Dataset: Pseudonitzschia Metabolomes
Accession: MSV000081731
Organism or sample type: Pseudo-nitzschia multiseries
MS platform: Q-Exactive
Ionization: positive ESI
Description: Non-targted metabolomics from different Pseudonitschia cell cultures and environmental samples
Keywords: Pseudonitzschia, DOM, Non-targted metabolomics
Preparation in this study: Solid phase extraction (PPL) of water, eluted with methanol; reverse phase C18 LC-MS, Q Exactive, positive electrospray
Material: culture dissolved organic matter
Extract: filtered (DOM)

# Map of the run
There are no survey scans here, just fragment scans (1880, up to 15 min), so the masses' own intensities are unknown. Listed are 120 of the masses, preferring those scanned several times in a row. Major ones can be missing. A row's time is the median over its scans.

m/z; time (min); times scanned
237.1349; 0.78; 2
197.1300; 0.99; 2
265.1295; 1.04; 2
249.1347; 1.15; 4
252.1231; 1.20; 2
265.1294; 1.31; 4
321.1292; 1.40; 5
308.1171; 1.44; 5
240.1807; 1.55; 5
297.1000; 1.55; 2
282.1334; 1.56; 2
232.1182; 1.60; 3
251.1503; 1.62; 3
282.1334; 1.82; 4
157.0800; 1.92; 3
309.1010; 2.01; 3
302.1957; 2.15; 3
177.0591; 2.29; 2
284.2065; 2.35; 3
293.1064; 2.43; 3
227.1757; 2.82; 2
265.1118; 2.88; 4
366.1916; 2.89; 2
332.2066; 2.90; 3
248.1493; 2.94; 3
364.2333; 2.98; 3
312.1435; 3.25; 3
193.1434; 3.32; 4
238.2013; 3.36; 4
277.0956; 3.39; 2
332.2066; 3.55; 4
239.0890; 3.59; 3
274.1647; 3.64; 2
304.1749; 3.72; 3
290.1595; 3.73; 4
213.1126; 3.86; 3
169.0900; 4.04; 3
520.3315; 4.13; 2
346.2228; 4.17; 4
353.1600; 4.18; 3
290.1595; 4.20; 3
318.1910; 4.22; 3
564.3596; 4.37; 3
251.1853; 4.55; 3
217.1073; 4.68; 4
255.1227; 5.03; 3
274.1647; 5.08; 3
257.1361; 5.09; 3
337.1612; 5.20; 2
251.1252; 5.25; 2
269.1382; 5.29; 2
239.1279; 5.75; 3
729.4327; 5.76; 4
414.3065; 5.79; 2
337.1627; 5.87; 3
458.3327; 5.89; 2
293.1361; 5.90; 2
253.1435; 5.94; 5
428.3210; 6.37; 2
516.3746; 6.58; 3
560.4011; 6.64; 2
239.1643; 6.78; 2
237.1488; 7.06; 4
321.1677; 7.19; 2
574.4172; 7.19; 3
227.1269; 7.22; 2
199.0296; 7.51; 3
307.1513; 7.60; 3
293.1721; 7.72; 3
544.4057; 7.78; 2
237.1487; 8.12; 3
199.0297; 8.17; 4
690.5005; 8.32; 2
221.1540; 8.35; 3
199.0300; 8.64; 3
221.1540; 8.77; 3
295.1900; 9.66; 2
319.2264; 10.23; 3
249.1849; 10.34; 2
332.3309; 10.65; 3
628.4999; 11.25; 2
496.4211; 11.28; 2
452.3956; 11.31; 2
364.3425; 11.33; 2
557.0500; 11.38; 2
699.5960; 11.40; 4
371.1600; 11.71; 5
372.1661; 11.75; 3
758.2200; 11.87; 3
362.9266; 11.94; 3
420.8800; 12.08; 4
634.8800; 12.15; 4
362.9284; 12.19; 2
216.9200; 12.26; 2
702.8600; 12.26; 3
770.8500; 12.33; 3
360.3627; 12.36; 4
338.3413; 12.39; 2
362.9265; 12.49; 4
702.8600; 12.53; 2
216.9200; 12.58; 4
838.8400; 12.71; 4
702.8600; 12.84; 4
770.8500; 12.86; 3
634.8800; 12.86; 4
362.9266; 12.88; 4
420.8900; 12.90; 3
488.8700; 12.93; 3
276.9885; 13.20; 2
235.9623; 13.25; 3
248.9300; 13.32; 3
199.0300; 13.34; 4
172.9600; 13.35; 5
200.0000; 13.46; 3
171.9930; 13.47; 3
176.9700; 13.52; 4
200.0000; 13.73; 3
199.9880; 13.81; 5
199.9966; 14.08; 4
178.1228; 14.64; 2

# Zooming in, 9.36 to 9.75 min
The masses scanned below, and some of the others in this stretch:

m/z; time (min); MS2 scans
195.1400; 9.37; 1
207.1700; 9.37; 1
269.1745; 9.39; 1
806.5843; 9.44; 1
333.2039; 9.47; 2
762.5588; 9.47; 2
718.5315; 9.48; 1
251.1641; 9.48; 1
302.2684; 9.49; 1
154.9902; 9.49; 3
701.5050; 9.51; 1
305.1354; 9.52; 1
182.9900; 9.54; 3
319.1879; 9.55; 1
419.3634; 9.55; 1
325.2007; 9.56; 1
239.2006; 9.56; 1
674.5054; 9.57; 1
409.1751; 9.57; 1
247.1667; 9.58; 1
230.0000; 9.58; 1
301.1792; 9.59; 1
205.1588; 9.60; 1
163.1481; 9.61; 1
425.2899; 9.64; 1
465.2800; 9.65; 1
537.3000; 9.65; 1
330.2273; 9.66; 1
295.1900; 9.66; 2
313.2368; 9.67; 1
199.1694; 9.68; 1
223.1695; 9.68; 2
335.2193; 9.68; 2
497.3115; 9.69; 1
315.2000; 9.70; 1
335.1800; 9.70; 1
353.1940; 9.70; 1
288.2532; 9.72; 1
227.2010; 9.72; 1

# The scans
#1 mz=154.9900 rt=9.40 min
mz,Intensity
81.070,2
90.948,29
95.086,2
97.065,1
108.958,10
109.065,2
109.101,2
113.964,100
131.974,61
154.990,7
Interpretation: Likely iron adduct ion: FeC4H7N2O+. (p = 0.92)

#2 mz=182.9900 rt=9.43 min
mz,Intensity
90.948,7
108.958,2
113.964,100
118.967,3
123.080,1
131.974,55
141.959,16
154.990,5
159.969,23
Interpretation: Likely inorganic or metal-containing ion. (p = 0.80)

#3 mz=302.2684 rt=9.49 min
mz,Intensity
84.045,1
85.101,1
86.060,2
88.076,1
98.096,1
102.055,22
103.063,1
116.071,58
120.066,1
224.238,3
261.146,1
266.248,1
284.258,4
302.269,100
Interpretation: Likely CCCCCCCCCCCCCNC(C(=O)O)C(C)O or a close isomer (C17H35NO3, [M+H]+). (p = 0.73).
Peaks: 302.269 = C17H36NO3+ precursor; 284.258 = C17H34NO2+; 224.238 = C15H30N+; 116.071 = C5H10NO2+; 102.055 = C4H8NO2+

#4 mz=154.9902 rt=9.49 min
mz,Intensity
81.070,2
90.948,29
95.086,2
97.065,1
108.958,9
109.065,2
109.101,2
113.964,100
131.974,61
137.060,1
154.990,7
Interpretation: Likely iron adduct ion: FeC4H7N2O+. (p = 0.92)

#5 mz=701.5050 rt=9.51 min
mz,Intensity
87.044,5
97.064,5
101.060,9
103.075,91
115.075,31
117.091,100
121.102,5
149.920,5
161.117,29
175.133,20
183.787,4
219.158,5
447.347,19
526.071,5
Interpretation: C35H73O13+; most likely C35H72O13 as [M+H]+. No structure assigned. (p = 0.87).
Peaks: 219.158 = C11H23O4+; 175.133 = C9H19O3+; 161.117 = C8H17O3+; 117.091 = C6H13O2+; 115.075 = C6H11O2+; 103.075 = C5H11O2+; 101.060 = C5H9O2+; 97.064 = C6H9O+; 87.044 = C4H7O2+
Chance of each structure for C35H72O13 [M+H]+: CC(O)COC(C)COC(C)COC(C)COC(C)COC(C)COC(C)COC(C)COC(C)COC(C)COC(C)COCCO (in silico) (0.13); CC(CO)OCC(C)OCC(C)OCC(C)OCC(C)OCC(C)OCC(C)OCC(C)OCC(C)OCC(C)OCC(C)OCCO (in silico) (0.08); other (0.79)

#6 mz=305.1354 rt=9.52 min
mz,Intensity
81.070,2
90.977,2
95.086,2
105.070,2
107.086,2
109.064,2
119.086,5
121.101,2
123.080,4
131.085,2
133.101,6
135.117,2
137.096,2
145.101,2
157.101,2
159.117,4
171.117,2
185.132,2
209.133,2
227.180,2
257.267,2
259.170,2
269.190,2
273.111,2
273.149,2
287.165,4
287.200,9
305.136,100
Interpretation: Tentative composition C15H22NaO5+. Another ion of the same compound would help confirm this. (p = 0.88).
Peaks: 305.136 = C15H22NaO5+ precursor; 185.132 = C14H17+; 171.117 = C13H15+; 159.117 = C12H15+; 157.101 = C12H13+; 145.101 = C11H13+; 137.096 = C9H13O+; 135.117 = C10H15+; 133.101 = C10H13+; 131.085 = C10H11+; 123.080 = C8H11O+; 121.101 = C9H13+; 119.086 = C9H11+; 109.064 = C7H9O+; 107.086 = C8H11+; 105.070 = C8H9+; 95.086 = C7H11+; 81.070 = C6H9+

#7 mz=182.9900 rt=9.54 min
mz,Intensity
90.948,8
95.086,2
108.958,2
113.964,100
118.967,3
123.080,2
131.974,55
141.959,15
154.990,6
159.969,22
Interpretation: Likely inorganic or metal-containing ion. (p = 0.80)

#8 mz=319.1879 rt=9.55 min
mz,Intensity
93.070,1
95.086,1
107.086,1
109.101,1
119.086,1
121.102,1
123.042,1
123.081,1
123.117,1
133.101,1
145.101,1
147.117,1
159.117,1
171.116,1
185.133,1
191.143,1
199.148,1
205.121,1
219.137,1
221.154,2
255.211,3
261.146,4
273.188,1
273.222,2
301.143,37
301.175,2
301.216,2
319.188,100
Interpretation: C17H28NaO4+; most likely C17H28O4 as [M+Na]+. No structure assigned.

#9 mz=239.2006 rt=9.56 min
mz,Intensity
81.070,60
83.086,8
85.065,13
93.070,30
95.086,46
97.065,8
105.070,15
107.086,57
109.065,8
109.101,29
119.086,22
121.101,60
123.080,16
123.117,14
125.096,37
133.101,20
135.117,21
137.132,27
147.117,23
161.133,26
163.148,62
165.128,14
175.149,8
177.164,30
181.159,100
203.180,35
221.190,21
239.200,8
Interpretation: Ion formula C15H27O2+; adduct and structure open. (p = 1.00).
Peaks: 239.200 = C15H27O2+ precursor; 221.190 = C15H25O+; 203.180 = C15H23+; 181.159 = C12H21O+; 177.164 = C13H21+; 175.149 = C13H19+; 165.128 = C11H17O+; 163.148 = C12H19+; 161.133 = C12H17+; 137.132 = C10H17+; 135.117 = C10H15+; 125.096 = C8H13O+; 123.117 = C9H15+; 123.080 = C8H11O+; 121.101 = C9H13+; 119.086 = C9H11+; 109.101 = C8H13+; 109.065 = C7H9O+; 107.086 = C8H11+; 105.070 = C8H9+; 97.065 = C6H9O+; 95.086 = C7H11+; 93.070 = C7H9+; 85.065 = C5H9O+; 83.086 = C6H11+; 81.070 = C6H9+

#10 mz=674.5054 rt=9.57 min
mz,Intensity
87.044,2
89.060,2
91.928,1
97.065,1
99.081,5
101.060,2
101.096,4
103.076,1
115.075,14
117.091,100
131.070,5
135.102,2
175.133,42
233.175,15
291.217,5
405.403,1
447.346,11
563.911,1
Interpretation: Likely PPG (11), CC(O)COC(C)COC(C)COC(C)COC(C)COC(C)COC(C)COC(C)COC(C)COC(C)COC(C)CO (C33H68O12, [M+NH4]+). (p = 0.71). Class: Organooxygen compounds.
Peaks: 291.217 = C15H31O5+; 233.175 = C12H25O4+; 175.133 = C9H19O3+; 131.070 = C6H11O3+; 117.091 = C6H13O2+; 115.075 = C6H11O2+; 101.096 = C6H13O+; 99.081 = C6H11O+
Chance of each structure for C33H68O12 [M+NH4]+: PPG (11), CC(O)COC(C)COC(C)COC(C)COC(C)COC(C)COC(C)COC(C)COC(C)COC(C)COC(C)CO (0.71); other (0.29)

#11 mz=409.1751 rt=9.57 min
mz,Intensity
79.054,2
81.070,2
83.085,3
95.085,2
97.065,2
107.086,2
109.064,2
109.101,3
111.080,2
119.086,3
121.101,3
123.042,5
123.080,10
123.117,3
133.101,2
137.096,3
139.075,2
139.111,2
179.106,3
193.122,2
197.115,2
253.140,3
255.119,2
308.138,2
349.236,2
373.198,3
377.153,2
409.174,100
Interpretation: Tentative composition C21H26N2NaO5+. Another ion of the same compound would help confirm this. (p = 0.63).
Peaks: 409.174 = C21H26N2NaO5+ precursor; 197.115 = C9H18NaO3+; 193.122 = C12H17O2+; 139.111 = C9H15O+; 139.075 = C8H11O2+; 137.096 = C9H13O+; 133.101 = C10H13+; 123.117 = C9H15+; 123.080 = C8H11O+; 123.042 = C5H8NaO2+; 121.101 = C9H13+; 119.086 = C9H11+; 111.080 = C7H11O+; 109.101 = C8H13+; 109.064 = C7H9O+; 107.086 = C8H11+; 97.065 = C6H9O+; 95.085 = C7H11+; 83.085 = C6H11+; 81.070 = C6H9+; 79.054 = C6H7+

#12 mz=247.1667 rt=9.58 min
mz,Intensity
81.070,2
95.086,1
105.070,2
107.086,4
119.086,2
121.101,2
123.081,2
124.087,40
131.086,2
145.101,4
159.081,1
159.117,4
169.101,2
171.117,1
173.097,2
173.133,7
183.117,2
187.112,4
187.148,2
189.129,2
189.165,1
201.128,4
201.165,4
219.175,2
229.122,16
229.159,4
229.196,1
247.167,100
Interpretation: Ion formula C14H24NaO2+; adduct and structure open. Another ion of the same compound would help confirm this. (p = 0.97).
Peaks: 247.167 = C14H24NaO2+ precursor; 187.148 = C14H19+; 173.133 = C13H17+; 159.117 = C12H15+; 145.101 = C11H13+; 131.086 = C10H11+; 123.081 = C8H11O+; 121.101 = C9H13+; 119.086 = C9H11+; 107.086 = C8H11+; 105.070 = C8H9+; 81.070 = C6H9+

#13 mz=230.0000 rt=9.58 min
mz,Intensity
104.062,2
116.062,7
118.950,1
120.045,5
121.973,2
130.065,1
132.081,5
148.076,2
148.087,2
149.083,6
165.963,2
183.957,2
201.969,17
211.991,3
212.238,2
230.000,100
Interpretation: Mass differences fit C2H4 to 201.969, C2H6O to 183.957. Formula: undetermined. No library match.

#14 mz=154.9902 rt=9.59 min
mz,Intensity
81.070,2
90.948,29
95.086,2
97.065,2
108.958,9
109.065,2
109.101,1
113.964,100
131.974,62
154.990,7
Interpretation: Likely iron adduct ion: FeC4H7N2O+. (p = 0.92)

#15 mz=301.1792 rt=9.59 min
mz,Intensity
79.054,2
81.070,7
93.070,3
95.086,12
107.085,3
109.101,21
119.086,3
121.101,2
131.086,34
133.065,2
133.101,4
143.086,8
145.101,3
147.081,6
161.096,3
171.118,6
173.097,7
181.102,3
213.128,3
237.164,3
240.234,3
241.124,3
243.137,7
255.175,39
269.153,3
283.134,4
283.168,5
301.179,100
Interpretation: C19H25O3+; most likely C19H24O3 as [M+H]+. No structure assigned. (p = 0.93). Class: Prenol lipids.
Peaks: 301.179 = C19H25O3+ precursor; 269.153 = C18H21O2+; 255.175 = C18H23O+; 243.137 = C16H19O2+; 237.164 = C18H21+; 213.128 = C15H17O+; 181.102 = C14H13+; 173.097 = C12H13O+; 171.118 = C13H15+; 161.096 = C11H13O+; 147.081 = C10H11O+; 145.101 = C11H13+; 143.086 = C11H11+; 133.101 = C10H13+; 133.065 = C9H9O+; 131.086 = C10H11+; 121.101 = C9H13+; 119.086 = C9H11+; 109.101 = C8H13+; 107.085 = C8H11+; 95.086 = C7H11+; 93.070 = C7H9+; 81.070 = C6H9+; 79.054 = C6H7+
Chance of each structure for C19H24O3 [M+H]+: Angustanoic acid G, CC(=O)c1ccc2c(c1)CCC1C(C)(C(=O)O)CCCC21C (0.49); other (0.51)

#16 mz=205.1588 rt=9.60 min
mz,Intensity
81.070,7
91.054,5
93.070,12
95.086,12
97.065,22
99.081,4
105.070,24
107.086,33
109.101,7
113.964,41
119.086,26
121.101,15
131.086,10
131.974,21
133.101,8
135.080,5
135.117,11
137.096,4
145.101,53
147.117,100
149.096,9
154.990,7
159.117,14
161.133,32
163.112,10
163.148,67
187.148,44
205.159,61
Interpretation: Ion formula C14H21O+; adduct and structure open. (p = 1.00).
Peaks: 205.159 = C14H21O+ precursor; 187.148 = C14H19+; 163.148 = C12H19+; 163.112 = C11H15O+; 161.133 = C12H17+; 159.117 = C12H15+; 149.096 = C10H13O+; 147.117 = C11H15+; 145.101 = C11H13+; 137.096 = C9H13O+; 135.117 = C10H15+; 135.080 = C9H11O+; 133.101 = C10H13+; 131.086 = C10H11+; 121.101 = C9H13+; 119.086 = C9H11+; 109.101 = C8H13+; 107.086 = C8H11+; 105.070 = C8H9+; 99.081 = C6H11O+; 97.065 = C6H9O+; 95.086 = C7H11+; 93.070 = C7H9+; 91.054 = C7H7+; 81.070 = C6H9+

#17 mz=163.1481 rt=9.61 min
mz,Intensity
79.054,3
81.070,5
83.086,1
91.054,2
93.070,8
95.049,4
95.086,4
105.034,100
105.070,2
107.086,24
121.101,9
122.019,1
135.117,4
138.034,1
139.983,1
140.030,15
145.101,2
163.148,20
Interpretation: Tentative composition C12H19+. Much of the strong signal is not assigned to this ion.

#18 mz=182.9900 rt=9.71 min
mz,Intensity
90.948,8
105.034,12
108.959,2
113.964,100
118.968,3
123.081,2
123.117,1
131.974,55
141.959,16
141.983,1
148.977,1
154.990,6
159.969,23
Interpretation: Likely inorganic or metal-containing ion. (p = 0.80)

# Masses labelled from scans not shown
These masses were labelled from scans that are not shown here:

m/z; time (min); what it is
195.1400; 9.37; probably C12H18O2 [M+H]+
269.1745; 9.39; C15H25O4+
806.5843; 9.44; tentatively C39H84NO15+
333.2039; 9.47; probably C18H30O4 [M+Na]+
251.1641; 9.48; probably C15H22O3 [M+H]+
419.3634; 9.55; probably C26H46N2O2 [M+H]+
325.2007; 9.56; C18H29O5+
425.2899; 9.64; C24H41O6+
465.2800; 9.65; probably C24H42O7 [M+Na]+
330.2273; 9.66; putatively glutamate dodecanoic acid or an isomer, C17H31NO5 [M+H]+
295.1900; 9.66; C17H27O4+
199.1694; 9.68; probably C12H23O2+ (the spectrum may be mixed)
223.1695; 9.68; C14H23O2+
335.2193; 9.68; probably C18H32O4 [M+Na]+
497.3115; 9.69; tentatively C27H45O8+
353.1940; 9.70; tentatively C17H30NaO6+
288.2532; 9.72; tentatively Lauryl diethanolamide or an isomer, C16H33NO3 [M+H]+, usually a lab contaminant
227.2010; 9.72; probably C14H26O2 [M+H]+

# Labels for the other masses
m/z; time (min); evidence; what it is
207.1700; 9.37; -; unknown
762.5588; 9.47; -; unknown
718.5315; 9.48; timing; probably [M+NH4]+ of the molecule that gives 701.5050 (C35H72O13)
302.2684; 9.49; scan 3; likely CCCCCCCCCCCCCNC(C(=O)O)C(C)O or an isomer, C17H35NO3 [M+H]+
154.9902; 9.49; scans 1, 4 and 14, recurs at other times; probably an iron adduct ion (perhaps background, or a peak's tail)
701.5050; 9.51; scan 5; probably C35H72O13 [M+H]+
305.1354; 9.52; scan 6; tentatively C15H22NaO5+
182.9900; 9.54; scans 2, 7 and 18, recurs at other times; probably an inorganic or metal-containing ion (perhaps background, or a peak's tail)
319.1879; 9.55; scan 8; probably C17H28O4 [M+Na]+
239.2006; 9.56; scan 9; C15H27O2+
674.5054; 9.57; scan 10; likely PPG (11), C33H68O12 [M+NH4]+, usually a lab contaminant
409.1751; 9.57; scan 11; tentatively C21H26N2NaO5+
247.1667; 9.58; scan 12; probably C14H24NaO2+
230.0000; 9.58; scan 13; unknown
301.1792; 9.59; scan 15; probably C19H24O3 [M+H]+
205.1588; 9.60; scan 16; C14H21O+
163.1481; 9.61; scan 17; tentatively C12H19+ (the spectrum may be mixed)
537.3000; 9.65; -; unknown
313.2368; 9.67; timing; probably [M+H]+ of the molecule that gives 335.2193 (C18H32O4)
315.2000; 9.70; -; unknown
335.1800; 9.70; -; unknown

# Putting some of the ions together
- At 9.51 min, 2 masses probably come from one molecule, C35H72O13: 701.5050 [M+H]+ and 718.5315 [M+NH4]+.
- At 9.68 min, 2 masses probably come from one molecule, C18H32O4: 335.2193 [M+Na]+ and 313.2368 [M+H]+.